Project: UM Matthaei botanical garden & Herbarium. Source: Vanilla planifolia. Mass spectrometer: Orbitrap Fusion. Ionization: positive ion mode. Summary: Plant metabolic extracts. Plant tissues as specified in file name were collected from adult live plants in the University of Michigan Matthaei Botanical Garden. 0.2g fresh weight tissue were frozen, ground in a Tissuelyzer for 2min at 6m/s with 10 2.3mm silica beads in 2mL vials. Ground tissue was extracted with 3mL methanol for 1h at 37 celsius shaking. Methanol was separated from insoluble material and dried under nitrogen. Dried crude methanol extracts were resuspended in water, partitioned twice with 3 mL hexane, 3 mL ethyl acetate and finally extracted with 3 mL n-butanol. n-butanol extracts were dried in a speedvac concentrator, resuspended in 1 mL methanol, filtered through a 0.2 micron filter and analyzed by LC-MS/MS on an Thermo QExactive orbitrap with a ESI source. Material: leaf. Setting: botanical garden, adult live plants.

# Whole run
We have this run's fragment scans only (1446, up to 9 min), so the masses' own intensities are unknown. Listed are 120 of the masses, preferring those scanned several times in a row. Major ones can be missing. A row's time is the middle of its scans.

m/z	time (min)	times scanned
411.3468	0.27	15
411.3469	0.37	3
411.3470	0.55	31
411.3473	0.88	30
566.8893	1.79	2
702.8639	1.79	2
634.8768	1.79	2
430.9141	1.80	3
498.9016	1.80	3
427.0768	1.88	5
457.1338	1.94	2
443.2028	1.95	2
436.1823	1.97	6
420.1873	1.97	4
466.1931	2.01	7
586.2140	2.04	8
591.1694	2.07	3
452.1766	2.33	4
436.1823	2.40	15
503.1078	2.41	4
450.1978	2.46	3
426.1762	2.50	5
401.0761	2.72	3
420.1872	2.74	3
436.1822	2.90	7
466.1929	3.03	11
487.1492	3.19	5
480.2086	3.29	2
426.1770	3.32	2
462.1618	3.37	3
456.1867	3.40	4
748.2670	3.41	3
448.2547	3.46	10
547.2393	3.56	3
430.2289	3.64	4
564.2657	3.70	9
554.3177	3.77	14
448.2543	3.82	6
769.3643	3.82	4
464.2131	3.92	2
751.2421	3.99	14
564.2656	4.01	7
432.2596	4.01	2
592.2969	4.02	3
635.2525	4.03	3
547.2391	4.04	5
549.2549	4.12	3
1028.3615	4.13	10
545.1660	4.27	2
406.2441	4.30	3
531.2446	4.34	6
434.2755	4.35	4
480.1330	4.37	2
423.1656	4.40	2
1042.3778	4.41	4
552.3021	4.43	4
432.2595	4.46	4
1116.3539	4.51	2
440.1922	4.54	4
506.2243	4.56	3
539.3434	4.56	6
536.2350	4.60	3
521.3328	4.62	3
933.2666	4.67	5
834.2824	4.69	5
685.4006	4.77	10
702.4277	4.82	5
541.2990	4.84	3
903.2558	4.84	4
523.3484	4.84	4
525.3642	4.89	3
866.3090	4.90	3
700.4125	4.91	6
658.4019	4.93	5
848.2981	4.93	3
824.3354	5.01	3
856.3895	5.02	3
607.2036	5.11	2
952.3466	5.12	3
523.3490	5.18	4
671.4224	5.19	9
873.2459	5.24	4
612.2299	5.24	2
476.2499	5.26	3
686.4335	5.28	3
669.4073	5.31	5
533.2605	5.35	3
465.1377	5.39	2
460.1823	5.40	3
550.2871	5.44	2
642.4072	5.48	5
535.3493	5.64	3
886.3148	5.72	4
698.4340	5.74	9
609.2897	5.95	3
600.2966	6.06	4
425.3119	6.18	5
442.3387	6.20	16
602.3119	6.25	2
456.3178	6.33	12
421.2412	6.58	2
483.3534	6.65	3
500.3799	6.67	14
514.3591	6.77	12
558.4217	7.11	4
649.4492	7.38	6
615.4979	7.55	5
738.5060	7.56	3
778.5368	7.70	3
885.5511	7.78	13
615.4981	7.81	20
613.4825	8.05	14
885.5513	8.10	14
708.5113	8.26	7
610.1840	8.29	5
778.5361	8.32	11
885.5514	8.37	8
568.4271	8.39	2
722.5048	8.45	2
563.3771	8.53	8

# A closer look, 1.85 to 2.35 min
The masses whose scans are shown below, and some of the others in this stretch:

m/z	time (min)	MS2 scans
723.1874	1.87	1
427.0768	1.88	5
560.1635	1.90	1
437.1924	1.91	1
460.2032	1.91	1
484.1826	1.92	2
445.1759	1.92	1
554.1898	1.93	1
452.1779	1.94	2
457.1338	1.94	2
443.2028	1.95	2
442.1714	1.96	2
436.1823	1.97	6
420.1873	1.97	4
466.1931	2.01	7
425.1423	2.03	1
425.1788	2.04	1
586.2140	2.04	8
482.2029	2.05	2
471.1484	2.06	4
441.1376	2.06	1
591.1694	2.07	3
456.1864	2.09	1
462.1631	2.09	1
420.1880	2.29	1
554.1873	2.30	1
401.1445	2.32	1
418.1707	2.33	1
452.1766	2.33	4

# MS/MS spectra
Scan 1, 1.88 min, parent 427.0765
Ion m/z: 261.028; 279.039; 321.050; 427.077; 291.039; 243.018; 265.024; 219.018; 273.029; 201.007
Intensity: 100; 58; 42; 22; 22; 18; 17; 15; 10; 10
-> Precursor loses C6H10O5 to 265.024. Formula candidates: C12H19N4O11S+ 0.10.

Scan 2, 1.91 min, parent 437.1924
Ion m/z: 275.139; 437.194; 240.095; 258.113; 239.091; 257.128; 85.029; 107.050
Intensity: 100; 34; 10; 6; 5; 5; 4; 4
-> Precursor loses C6H10O5 to 275.139. Formula candidates: C21H29N2O8+ 0.46.

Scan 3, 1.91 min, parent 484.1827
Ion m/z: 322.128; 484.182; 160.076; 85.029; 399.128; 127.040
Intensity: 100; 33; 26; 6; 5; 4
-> Ion C22H30NO11+, likely [M+H]+ of C22H29NO11; structure open.
Fragment ions:
- 85.029 C4H5O2+
- 127.040 C6H7O3+
- 160.076 C10H10NO+
- 322.128 C16H20NO6+
- 399.128 C18H23O10+
- 484.182 precursor

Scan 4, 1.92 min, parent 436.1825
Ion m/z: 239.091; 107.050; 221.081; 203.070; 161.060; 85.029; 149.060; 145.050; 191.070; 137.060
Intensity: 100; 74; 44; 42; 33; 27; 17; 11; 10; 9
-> Ion C18H30NO11+, likely [M+NH4]+ of C18H26O11; structure open.
Chance of each structure for C18H26O11 [M+NH4]+:
- 0.16 OCC1OC(OC2C(O)C(CO)OC(c3ccc(O)cc3)C2O)C(O)C(O)C1O
- 0.06 OCC1OC(OC2C(O)C(CO)OC(c3cccc(O)c3)C2O)C(O)C(O)C1O
- 0.78 other
Fragment ions:
- 85.029 C4H5O2+
- 107.050 C7H7O+
- 137.060 C8H9O2+
- 145.050 C6H9O4+
- 149.060 C9H9O2+
- 161.060 C10H9O2+
- 191.070 C11H11O3+
- 203.070 C12H11O3+
- 221.081 C12H13O4+
- 239.091 C12H15O5+

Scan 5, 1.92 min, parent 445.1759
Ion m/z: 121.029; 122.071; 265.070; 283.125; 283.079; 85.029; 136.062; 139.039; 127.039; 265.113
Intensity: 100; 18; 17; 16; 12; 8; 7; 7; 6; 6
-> Ion formula probably C17H26N5O9+. The selected precursor is its M+1 isotope peak.

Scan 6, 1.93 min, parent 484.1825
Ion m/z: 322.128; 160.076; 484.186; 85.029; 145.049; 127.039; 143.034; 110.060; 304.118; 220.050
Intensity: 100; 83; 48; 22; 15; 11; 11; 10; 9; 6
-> Ion C22H30NO11+, likely [M+H]+ of C22H29NO11; structure open.
Fragment ions:
- 85.029 C4H5O2+
- 110.060 C6H8NO+
- 127.039 C6H7O3+
- 143.034 C6H7O4+
- 145.049 C6H9O4+
- 160.076 C10H10NO+
- 304.118 C16H18NO5+
- 322.128 C16H20NO6+
- 484.186 precursor

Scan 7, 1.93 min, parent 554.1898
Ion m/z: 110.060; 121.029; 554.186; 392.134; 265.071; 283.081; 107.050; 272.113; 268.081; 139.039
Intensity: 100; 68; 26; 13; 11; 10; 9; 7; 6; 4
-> Low-mass fragments fit 110.060 C6H8NO+, 107.050 C7H7O+. Formula candidates: C22H36NO13S+ 0.18.

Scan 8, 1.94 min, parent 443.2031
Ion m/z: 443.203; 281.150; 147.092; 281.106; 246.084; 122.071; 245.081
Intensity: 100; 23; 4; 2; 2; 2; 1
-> Precursor loses C6H10O5 to 281.150. Low-mass fragments fit 147.092 C9H11N2+, 122.071 C6H8N3+. Formula candidates: C19H28N6NaO5+ 0.38.

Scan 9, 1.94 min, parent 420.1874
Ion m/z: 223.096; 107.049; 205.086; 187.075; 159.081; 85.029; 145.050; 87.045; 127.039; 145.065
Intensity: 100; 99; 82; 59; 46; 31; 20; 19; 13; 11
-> Ion C18H30NO10+, likely [M+NH4]+ of C18H26O10; structure open.
Fragment ions:
- 85.029 C4H5O2+
- 87.045 C4H7O2+
- 107.049 C7H7O+
- 127.039 C6H7O3+
- 145.050 C6H9O4+
- 145.065 C10H9O+
- 159.081 C11H11O+
- 187.075 C12H11O2+
- 205.086 C12H13O3+
- 223.096 C12H15O4+

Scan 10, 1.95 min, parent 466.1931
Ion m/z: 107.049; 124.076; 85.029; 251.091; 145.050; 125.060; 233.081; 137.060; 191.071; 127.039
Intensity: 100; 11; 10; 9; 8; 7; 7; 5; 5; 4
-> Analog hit: Fructofuranosyl 6-O-(4-hydroxybenzoyl)-alpha-D-glucopyranoside | O=C(OCC1OC(OC2(CO)OC(CO)C(O)C2O)C(O)C(O)C1O)c1ccc(O)cc1 | [M+NH4]+ | delta -13.9793 | +H2 -O. Ion C19H32NO12+, neutral C19H28O12. The link is tentative.
Fragment ions:
- 85.029 C4H5O2+
- 107.049 C7H7O+
- 125.060 C7H9O2+
- 127.039 C6H7O3+
- 145.050 C6H9O4+
- 251.091 C13H15O5+

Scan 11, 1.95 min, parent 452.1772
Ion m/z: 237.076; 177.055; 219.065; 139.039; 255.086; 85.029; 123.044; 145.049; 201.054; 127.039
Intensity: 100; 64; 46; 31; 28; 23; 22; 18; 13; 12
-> Ion C18H30NO12+, likely [M+NH4]+ of C18H26O12; structure open.
Fragment ions:
- 85.029 C4H5O2+
- 123.044 C7H7O2+
- 127.039 C6H7O3+
- 139.039 C7H7O3+
- 145.049 C6H9O4+
- 177.055 C10H9O3+
- 201.054 C12H9O3+
- 219.065 C12H11O4+
- 237.076 C12H13O5+
- 255.086 C12H15O6+

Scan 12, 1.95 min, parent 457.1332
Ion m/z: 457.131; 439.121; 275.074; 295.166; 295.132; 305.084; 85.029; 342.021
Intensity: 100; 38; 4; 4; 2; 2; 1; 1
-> Elutes with scan 11, and the two masses fit one molecule, C18H26O12, as [M+NH4]+ there and [M+Na]+ here. Going by this scan only: Formula candidates: C19H22N4NaO8+ 0.08.

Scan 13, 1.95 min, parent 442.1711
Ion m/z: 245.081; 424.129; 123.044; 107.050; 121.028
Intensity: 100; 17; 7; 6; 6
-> Ion C20H28NO10+, likely [M+NH4]+ of C20H24O10; structure open.
Fragment ions:
- 107.050 C7H7O+
- 121.028 C7H5O2+
- 123.044 C7H7O2+
- 245.081 C14H13O4+

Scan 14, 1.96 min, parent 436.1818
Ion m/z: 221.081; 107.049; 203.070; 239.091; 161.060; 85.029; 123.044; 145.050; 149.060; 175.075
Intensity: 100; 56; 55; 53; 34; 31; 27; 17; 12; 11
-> Ion C18H30NO11+, likely [M+NH4]+ of C18H26O11; structure open.
Chance of each structure for C18H26O11 [M+NH4]+:
- 0.16 OCC1OC(OC2C(O)C(CO)OC(c3ccc(O)cc3)C2O)C(O)C(O)C1O
- 0.06 OCC1OC(OC2C(O)C(CO)OC(c3cccc(O)c3)C2O)C(O)C(O)C1O
- 0.78 other
Fragment ions:
- 85.029 C4H5O2+
- 107.049 C7H7O+
- 123.044 C7H7O2+
- 145.050 C6H9O4+
- 149.060 C9H9O2+
- 161.060 C10H9O2+
- 175.075 C11H11O2+
- 203.070 C12H11O3+
- 221.081 C12H13O4+
- 239.091 C12H15O5+

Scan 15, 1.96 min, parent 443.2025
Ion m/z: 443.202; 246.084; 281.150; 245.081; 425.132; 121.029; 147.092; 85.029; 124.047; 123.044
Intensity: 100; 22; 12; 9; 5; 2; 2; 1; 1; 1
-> Precursor loses C6H10O5 to 281.150. Low-mass fragments fit 147.092 C9H11N2+, 85.029 C4H5O2+. Formula candidates: C19H28N6NaO5+ 0.42.

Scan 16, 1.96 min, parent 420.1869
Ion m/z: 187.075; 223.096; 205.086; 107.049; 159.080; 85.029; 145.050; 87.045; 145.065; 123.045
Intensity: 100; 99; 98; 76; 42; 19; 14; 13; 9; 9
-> Ion C18H30NO10+, likely [M+NH4]+ of C18H26O10; structure open.
Fragment ions:
- 85.029 C4H5O2+
- 87.045 C4H7O2+
- 107.049 C7H7O+
- 123.045 C7H7O2+
- 145.050 C6H9O4+
- 145.065 C10H9O+
- 159.080 C11H11O+
- 187.075 C12H11O2+
- 205.086 C12H13O3+
- 223.096 C12H15O4+

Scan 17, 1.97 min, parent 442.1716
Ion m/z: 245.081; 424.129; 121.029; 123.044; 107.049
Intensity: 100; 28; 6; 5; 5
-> Ion C20H28NO10+, likely [M+NH4]+ of C20H24O10; structure open.
Fragment ions:
- 107.049 C7H7O+
- 121.029 C7H5O2+
- 123.044 C7H7O2+
- 245.081 C14H13O4+

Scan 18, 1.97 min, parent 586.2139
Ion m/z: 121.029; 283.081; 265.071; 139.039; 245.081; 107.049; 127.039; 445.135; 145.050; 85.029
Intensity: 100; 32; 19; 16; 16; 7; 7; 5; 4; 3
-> Ion C26H36NO14+, likely [M+NH4]+ of C26H32O14; structure open.
Fragment ions:
- 107.049 C7H7O+
- 121.029 C7H5O2+
- 127.039 C6H7O3+
- 139.039 C7H7O3+
- 145.050 C6H9O4+
- 245.081 C14H13O4+
- 265.071 C13H13O6+
- 283.081 C13H15O7+
- 445.135 C19H25O12+

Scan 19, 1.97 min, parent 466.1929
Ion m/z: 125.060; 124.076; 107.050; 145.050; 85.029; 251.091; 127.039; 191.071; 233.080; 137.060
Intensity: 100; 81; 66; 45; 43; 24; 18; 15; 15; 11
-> Composition C19H32NO12+; not identified further.
Fragment ions:
- 85.029 C4H5O2+
- 107.050 C7H7O+
- 125.060 C7H9O2+
- 127.039 C6H7O3+
- 137.060 C8H9O2+
- 145.050 C6H9O4+
- 191.071 C11H11O3+
- 233.080 C13H13O4+
- 251.091 C13H15O5+

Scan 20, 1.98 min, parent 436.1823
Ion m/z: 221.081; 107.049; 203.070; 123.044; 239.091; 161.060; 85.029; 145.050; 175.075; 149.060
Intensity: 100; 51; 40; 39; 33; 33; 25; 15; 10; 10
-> Ion C18H30NO11+, likely [M+NH4]+ of C18H26O11; structure open.
Chance of each structure for C18H26O11 [M+NH4]+:
- 0.16 OCC1OC(OC2C(O)C(CO)OC(c3ccc(O)cc3)C2O)C(O)C(O)C1O
- 0.06 OCC1OC(OC2C(O)C(CO)OC(c3cccc(O)c3)C2O)C(O)C(O)C1O
- 0.78 other
Fragment ions:
- 85.029 C4H5O2+
- 107.049 C7H7O+
- 123.044 C7H7O2+
- 145.050 C6H9O4+
- 149.060 C9H9O2+
- 161.060 C10H9O2+
- 175.075 C11H11O2+
- 203.070 C12H11O3+
- 221.081 C12H13O4+
- 239.091 C12H15O5+

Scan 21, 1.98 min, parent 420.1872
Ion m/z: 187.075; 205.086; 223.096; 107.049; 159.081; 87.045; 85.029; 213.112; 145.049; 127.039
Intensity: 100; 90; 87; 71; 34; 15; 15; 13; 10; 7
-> Ion C18H30NO10+, likely [M+NH4]+ of C18H26O10; structure open.
Fragment ions:
- 85.029 C4H5O2+
- 87.045 C4H7O2+
- 107.049 C7H7O+
- 127.039 C6H7O3+
- 145.049 C6H9O4+
- 159.081 C11H11O+
- 187.075 C12H11O2+
- 205.086 C12H13O3+
- 213.112 C11H17O4+
- 223.096 C12H15O4+

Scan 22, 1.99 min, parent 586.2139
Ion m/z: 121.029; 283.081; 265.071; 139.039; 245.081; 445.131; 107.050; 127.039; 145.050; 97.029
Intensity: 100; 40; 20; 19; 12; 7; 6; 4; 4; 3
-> Ion C26H36NO14+, likely [M+NH4]+ of C26H32O14; structure open.
Fragment ions:
- 107.050 C7H7O+
- 121.029 C7H5O2+
- 127.039 C6H7O3+
- 139.039 C7H7O3+
- 145.050 C6H9O4+
- 245.081 C14H13O4+
- 265.071 C13H13O6+
- 283.081 C13H15O7+

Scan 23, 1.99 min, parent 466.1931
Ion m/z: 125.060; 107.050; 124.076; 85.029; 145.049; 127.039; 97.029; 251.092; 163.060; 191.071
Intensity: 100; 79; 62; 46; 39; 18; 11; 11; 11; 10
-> Composition C19H32NO12+; not identified further.
Fragment ions:
- 85.029 C4H5O2+
- 97.029 C5H5O2+
- 107.050 C7H7O+
- 125.060 C7H9O2+
- 127.039 C6H7O3+
- 145.049 C6H9O4+
- 163.060 C6H11O5+
- 191.071 C11H11O3+
- 251.092 C13H15O5+

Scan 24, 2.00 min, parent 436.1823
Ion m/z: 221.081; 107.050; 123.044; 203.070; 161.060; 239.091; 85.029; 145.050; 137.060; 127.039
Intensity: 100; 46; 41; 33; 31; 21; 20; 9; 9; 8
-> Ion C18H30NO11+, likely [M+NH4]+ of C18H26O11; structure open.
Chance of each structure for C18H26O11 [M+NH4]+:
- 0.16 OCC1OC(OC2C(O)C(CO)OC(c3ccc(O)cc3)C2O)C(O)C(O)C1O
- 0.06 OCC1OC(OC2C(O)C(CO)OC(c3cccc(O)c3)C2O)C(O)C(O)C1O
- 0.78 other
Fragment ions:
- 85.029 C4H5O2+
- 107.050 C7H7O+
- 123.044 C7H7O2+
- 127.039 C6H7O3+
- 137.060 C8H9O2+
- 145.050 C6H9O4+
- 161.060 C10H9O2+
- 203.070 C12H11O3+
- 221.081 C12H13O4+
- 239.091 C12H15O5+

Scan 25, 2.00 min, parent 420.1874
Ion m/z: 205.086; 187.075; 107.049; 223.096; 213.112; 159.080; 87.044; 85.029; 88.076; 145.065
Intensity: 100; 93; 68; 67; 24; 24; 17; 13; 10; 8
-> Ion C18H30NO10+, likely [M+NH4]+ of C18H26O10; structure open.
Fragment ions:
- 85.029 C4H5O2+
- 87.044 C4H7O2+
- 107.049 C7H7O+
- 145.065 C10H9O+
- 159.080 C11H11O+
- 187.075 C12H11O2+
- 205.086 C12H13O3+
- 213.112 C11H17O4+
- 223.096 C12H15O4+

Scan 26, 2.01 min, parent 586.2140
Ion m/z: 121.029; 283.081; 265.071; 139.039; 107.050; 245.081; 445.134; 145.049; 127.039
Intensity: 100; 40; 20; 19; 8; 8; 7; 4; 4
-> Ion C26H36NO14+, likely [M+NH4]+ of C26H32O14; structure open.
Fragment ions:
- 107.050 C7H7O+
- 121.029 C7H5O2+
- 139.039 C7H7O3+
- 245.081 C14H13O4+
- 265.071 C13H13O6+
- 283.081 C13H15O7+
- 445.134 C19H25O12+

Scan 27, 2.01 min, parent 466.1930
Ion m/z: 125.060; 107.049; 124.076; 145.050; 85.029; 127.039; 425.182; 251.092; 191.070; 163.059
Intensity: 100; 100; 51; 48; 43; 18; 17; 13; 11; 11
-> Composition C19H32NO12+; not identified further.
Fragment ions:
- 85.029 C4H5O2+
- 107.049 C7H7O+
- 125.060 C7H9O2+
- 127.039 C6H7O3+
- 145.050 C6H9O4+
- 163.059 C6H11O5+
- 191.070 C11H11O3+
- 251.092 C13H15O5+

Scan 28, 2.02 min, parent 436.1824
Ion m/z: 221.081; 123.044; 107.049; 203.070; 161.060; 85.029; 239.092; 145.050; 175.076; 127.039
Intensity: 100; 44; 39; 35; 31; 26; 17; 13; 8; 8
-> Ion C18H30NO11+, likely [M+NH4]+ of C18H26O11; structure open.
Chance of each structure for C18H26O11 [M+NH4]+:
- 0.16 OCC1OC(OC2C(O)C(CO)OC(c3ccc(O)cc3)C2O)C(O)C(O)C1O
- 0.06 OCC1OC(OC2C(O)C(CO)OC(c3cccc(O)c3)C2O)C(O)C(O)C1O
- 0.78 other
Fragment ions:
- 85.029 C4H5O2+
- 107.049 C7H7O+
- 123.044 C7H7O2+
- 127.039 C6H7O3+
- 145.050 C6H9O4+
- 161.060 C10H9O2+
- 175.076 C11H11O2+
- 203.070 C12H11O3+
- 221.081 C12H13O4+
- 239.092 C12H15O5+

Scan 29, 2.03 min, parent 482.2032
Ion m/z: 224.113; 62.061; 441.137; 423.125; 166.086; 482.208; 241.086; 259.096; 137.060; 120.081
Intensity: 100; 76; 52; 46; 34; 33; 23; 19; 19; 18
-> Low-mass fragments fit 120.081 C8H10N+, 62.061 C2H8NO+. Commonly read as 120.081 (phenylalanine immonium), though other structures fit.

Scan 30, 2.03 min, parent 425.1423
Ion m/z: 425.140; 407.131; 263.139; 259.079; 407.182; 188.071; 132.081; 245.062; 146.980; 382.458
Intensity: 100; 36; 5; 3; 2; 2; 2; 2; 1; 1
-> Elutes with scan 9, and the two masses fit one molecule, C18H26O10, as [M+NH4]+ there and [M+Na]+ here. So this ion is probably C18H26NaO10+.
Fragment ions:
- 259.079 C9H16NaO7+
- 407.131 C18H24NaO9+
- 425.140 precursor

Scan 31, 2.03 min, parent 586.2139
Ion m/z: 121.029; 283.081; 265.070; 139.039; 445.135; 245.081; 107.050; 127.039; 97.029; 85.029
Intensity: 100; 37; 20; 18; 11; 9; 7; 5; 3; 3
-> Ion C26H36NO14+, likely [M+NH4]+ of C26H32O14; structure open.
Fragment ions:
- 107.050 C7H7O+
- 121.029 C7H5O2+
- 127.039 C6H7O3+
- 139.039 C7H7O3+
- 245.081 C14H13O4+
- 265.070 C13H13O6+
- 283.081 C13H15O7+
- 445.135 C19H25O12+

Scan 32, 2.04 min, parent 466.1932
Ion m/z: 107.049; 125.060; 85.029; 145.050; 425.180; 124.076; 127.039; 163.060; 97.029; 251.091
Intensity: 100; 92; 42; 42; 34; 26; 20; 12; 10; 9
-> Composition C19H32NO12+; not identified further.
Fragment ions:
- 85.029 C4H5O2+
- 97.029 C5H5O2+
- 107.049 C7H7O+
- 125.060 C7H9O2+
- 127.039 C6H7O3+
- 145.050 C6H9O4+
- 163.060 C6H11O5+
- 251.091 C13H15O5+

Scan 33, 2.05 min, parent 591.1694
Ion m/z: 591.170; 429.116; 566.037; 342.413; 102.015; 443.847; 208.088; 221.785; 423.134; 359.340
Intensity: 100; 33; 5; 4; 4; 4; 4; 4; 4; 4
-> Elutes with scan 18, and together they fit one molecule, C26H32O14, as [M+NH4]+ there and [M+Na]+ here. That would make the ion C26H32NaO14+.
Chance of each structure for C26H32O14 [M+Na]+:
- 0.42 Mulberroside A, OCC1OC(Oc2cc(O)cc(C=Cc3ccc(OC4OC(CO)C(O)C(O)C4O)cc3O)c2)C(O)C(O)C1O
- 0.58 other
Fragment ions:
- 208.088 C15H12O+•
- 429.116 C20H22NaO9+
- 591.170 precursor

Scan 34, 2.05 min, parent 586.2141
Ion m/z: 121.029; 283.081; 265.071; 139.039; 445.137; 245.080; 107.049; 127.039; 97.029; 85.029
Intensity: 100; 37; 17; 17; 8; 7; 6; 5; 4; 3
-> Ion C26H36NO14+, likely [M+NH4]+ of C26H32O14; structure open.
Fragment ions:
- 107.049 C7H7O+
- 121.029 C7H5O2+
- 127.039 C6H7O3+
- 139.039 C7H7O3+
- 245.080 C14H13O4+
- 265.071 C13H13O6+
- 283.081 C13H15O7+
- 445.137 C19H25O12+

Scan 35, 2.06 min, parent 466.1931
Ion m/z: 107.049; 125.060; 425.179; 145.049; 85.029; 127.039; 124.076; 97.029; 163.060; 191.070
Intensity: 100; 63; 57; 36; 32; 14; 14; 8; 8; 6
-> Ion C19H32NO12+, likely [M+NH4]+ of C19H28O12; structure open.
Fragment ions:
- 85.029 C4H5O2+
- 97.029 C5H5O2+
- 107.049 C7H7O+
- 125.060 C7H9O2+
- 127.039 C6H7O3+
- 145.049 C6H9O4+
- 163.060 C6H11O5+
- 191.070 C11H11O3+

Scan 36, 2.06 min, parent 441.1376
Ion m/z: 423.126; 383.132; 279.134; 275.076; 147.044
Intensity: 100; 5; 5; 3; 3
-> Precursor loses H2O to 423.126.

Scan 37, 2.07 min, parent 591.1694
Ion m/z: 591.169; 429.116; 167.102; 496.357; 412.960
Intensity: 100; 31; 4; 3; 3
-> Comes out with scan 18, and the two masses fit one molecule, C26H32O14, as [M+NH4]+ there and [M+Na]+ here. The ion is then C26H32NaO14+.
Chance of each structure for C26H32O14 [M+Na]+:
- 0.46 Mulberroside A, OCC1OC(Oc2cc(O)cc(C=Cc3ccc(OC4OC(CO)C(O)C(O)C4O)cc3O)c2)C(O)C(O)C1O
- 0.54 other
Fragment ions:
- 429.116 C20H22NaO9+
- 591.169 precursor

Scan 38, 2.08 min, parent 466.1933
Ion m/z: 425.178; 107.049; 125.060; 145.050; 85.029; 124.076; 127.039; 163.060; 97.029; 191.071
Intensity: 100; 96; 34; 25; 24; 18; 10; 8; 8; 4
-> Ion C19H32NO12+, likely [M+NH4]+ of C19H28O12; structure open.
Fragment ions:
- 85.029 C4H5O2+
- 97.029 C5H5O2+
- 107.049 C7H7O+
- 125.060 C7H9O2+
- 127.039 C6H7O3+
- 145.050 C6H9O4+
- 163.060 C6H11O5+
- 191.071 C11H11O3+

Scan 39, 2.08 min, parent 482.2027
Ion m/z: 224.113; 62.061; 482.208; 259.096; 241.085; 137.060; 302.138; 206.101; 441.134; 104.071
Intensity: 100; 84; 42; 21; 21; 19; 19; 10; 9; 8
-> Precursor loses C6H12O6 to 302.138. Formula candidates: C23H32NO10+ 0.78. If C23H32NO10+: assigned product ions: 302.138 C17H20NO4+, 259.096 C15H15O4+, 241.085 C15H13O3+, 224.113 C8H18NO6+, 137.060 C8H9O2+.

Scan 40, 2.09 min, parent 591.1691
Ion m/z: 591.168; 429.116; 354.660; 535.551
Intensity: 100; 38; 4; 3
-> Comes out with scan 18, and together they fit one molecule, C26H32O14, as [M+NH4]+ there and [M+Na]+ here. [M+Na]+ of C26H32O14; a weak lead is Mulberroside A, OCC1OC(Oc2cc(O)cc(C=Cc3ccc(OC4OC(CO)C(O)C(O)C4O)cc3O)c2)C(O)C(O)C1O or something close to it.
Fragment ions:
- 429.116 C20H22NaO9+
- 591.168 precursor

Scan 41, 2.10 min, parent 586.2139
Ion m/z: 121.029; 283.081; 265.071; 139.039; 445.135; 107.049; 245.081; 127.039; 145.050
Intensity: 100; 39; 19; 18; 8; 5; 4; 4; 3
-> Appears at about the same time as scan 40, and the two masses fit one molecule, C26H32O14, as [M+Na]+ there and [M+NH4]+ here. So this ion is probably C26H36NO14+.
Fragment ions:
- 107.049 C7H7O+
- 121.029 C7H5O2+
- 139.039 C7H7O3+
- 265.071 C13H13O6+
- 283.081 C13H15O7+
- 445.135 C19H25O12+

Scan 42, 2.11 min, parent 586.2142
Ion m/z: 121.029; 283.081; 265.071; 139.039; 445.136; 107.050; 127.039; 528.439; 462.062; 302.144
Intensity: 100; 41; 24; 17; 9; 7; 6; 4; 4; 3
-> Elutes with scan 40, and together they fit one molecule, C26H32O14, as [M+Na]+ there and [M+NH4]+ here. The ion is then C26H36NO14+.
Fragment ions:
- 107.050 C7H7O+
- 121.029 C7H5O2+
- 127.039 C6H7O3+
- 139.039 C7H7O3+
- 265.071 C13H13O6+
- 283.081 C13H15O7+
- 445.136 C19H25O12+

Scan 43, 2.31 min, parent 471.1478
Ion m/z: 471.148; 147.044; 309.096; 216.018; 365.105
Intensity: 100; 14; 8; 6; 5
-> This mass peaks at the same time as that of scan 10, and together they fit one molecule, C19H28O12, as [M+NH4]+ there and [M+Na]+ here. So this ion is probably C19H28NaO12+.
Fragment ions:
- 147.044 C9H7O2+
- 365.105 C12H22NaO11+
- 471.148 precursor

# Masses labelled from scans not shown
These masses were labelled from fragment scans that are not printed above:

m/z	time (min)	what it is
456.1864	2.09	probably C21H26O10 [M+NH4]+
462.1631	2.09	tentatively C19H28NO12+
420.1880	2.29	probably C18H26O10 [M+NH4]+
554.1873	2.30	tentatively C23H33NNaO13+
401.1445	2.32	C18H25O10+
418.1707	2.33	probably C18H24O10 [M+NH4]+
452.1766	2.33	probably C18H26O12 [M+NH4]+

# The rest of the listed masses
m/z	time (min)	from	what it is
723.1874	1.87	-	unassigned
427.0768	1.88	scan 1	unassigned
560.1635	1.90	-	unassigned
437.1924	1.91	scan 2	unassigned
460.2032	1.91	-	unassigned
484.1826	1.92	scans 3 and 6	probably C22H29NO11 [M+H]+
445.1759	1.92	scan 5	perhaps an isotope peak of C17H26N5O9+
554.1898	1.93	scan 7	unassigned
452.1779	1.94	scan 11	probably C18H26O12 [M+NH4]+
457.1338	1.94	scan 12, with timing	probably [M+Na]+ of the molecule that gives 452.1779 (C18H26O12)
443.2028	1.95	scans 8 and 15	unassigned
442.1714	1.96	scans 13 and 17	probably C20H24O10 [M+NH4]+
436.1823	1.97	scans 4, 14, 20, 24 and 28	probably C18H26O11 [M+NH4]+
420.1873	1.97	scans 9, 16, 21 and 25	probably C18H26O10 [M+NH4]+
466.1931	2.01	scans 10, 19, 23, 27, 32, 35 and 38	probably C19H28O12 [M+NH4]+
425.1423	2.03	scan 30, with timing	probably [M+Na]+ of the molecule that gives 420.1873 (C18H26O10)
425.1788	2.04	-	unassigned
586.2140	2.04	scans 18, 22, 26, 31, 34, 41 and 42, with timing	probably [M+NH4]+ of the molecule that gives 591.1694 (tentatively Mulberroside A or an isomer)
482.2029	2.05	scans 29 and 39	unassigned
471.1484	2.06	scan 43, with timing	probably [M+Na]+ of the molecule that gives 466.1931 (C19H28O12)
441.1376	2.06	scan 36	unassigned
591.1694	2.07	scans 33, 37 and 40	tentatively Mulberroside A or an isomer, C26H32O14 [M+Na]+

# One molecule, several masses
- At 1.94 min, 2 masses probably come from one molecule, C18H26O12: 452.1779 [M+NH4]+ and 457.1338 [M+Na]+.
- At 1.97 min, 2 masses probably come from one molecule, C18H26O10: 420.1873 [M+NH4]+ and 425.1423 [M+Na]+.
- At 2.01 min, 2 masses probably come from one molecule, C19H28O12: 466.1931 [M+NH4]+ and 471.1484 [M+Na]+.
- At 2.07 min, 2 masses probably come from one molecule, tentatively Mulberroside A or an isomer (C26H32O14): 591.1694 [M+Na]+ and 586.2140 [M+NH4]+.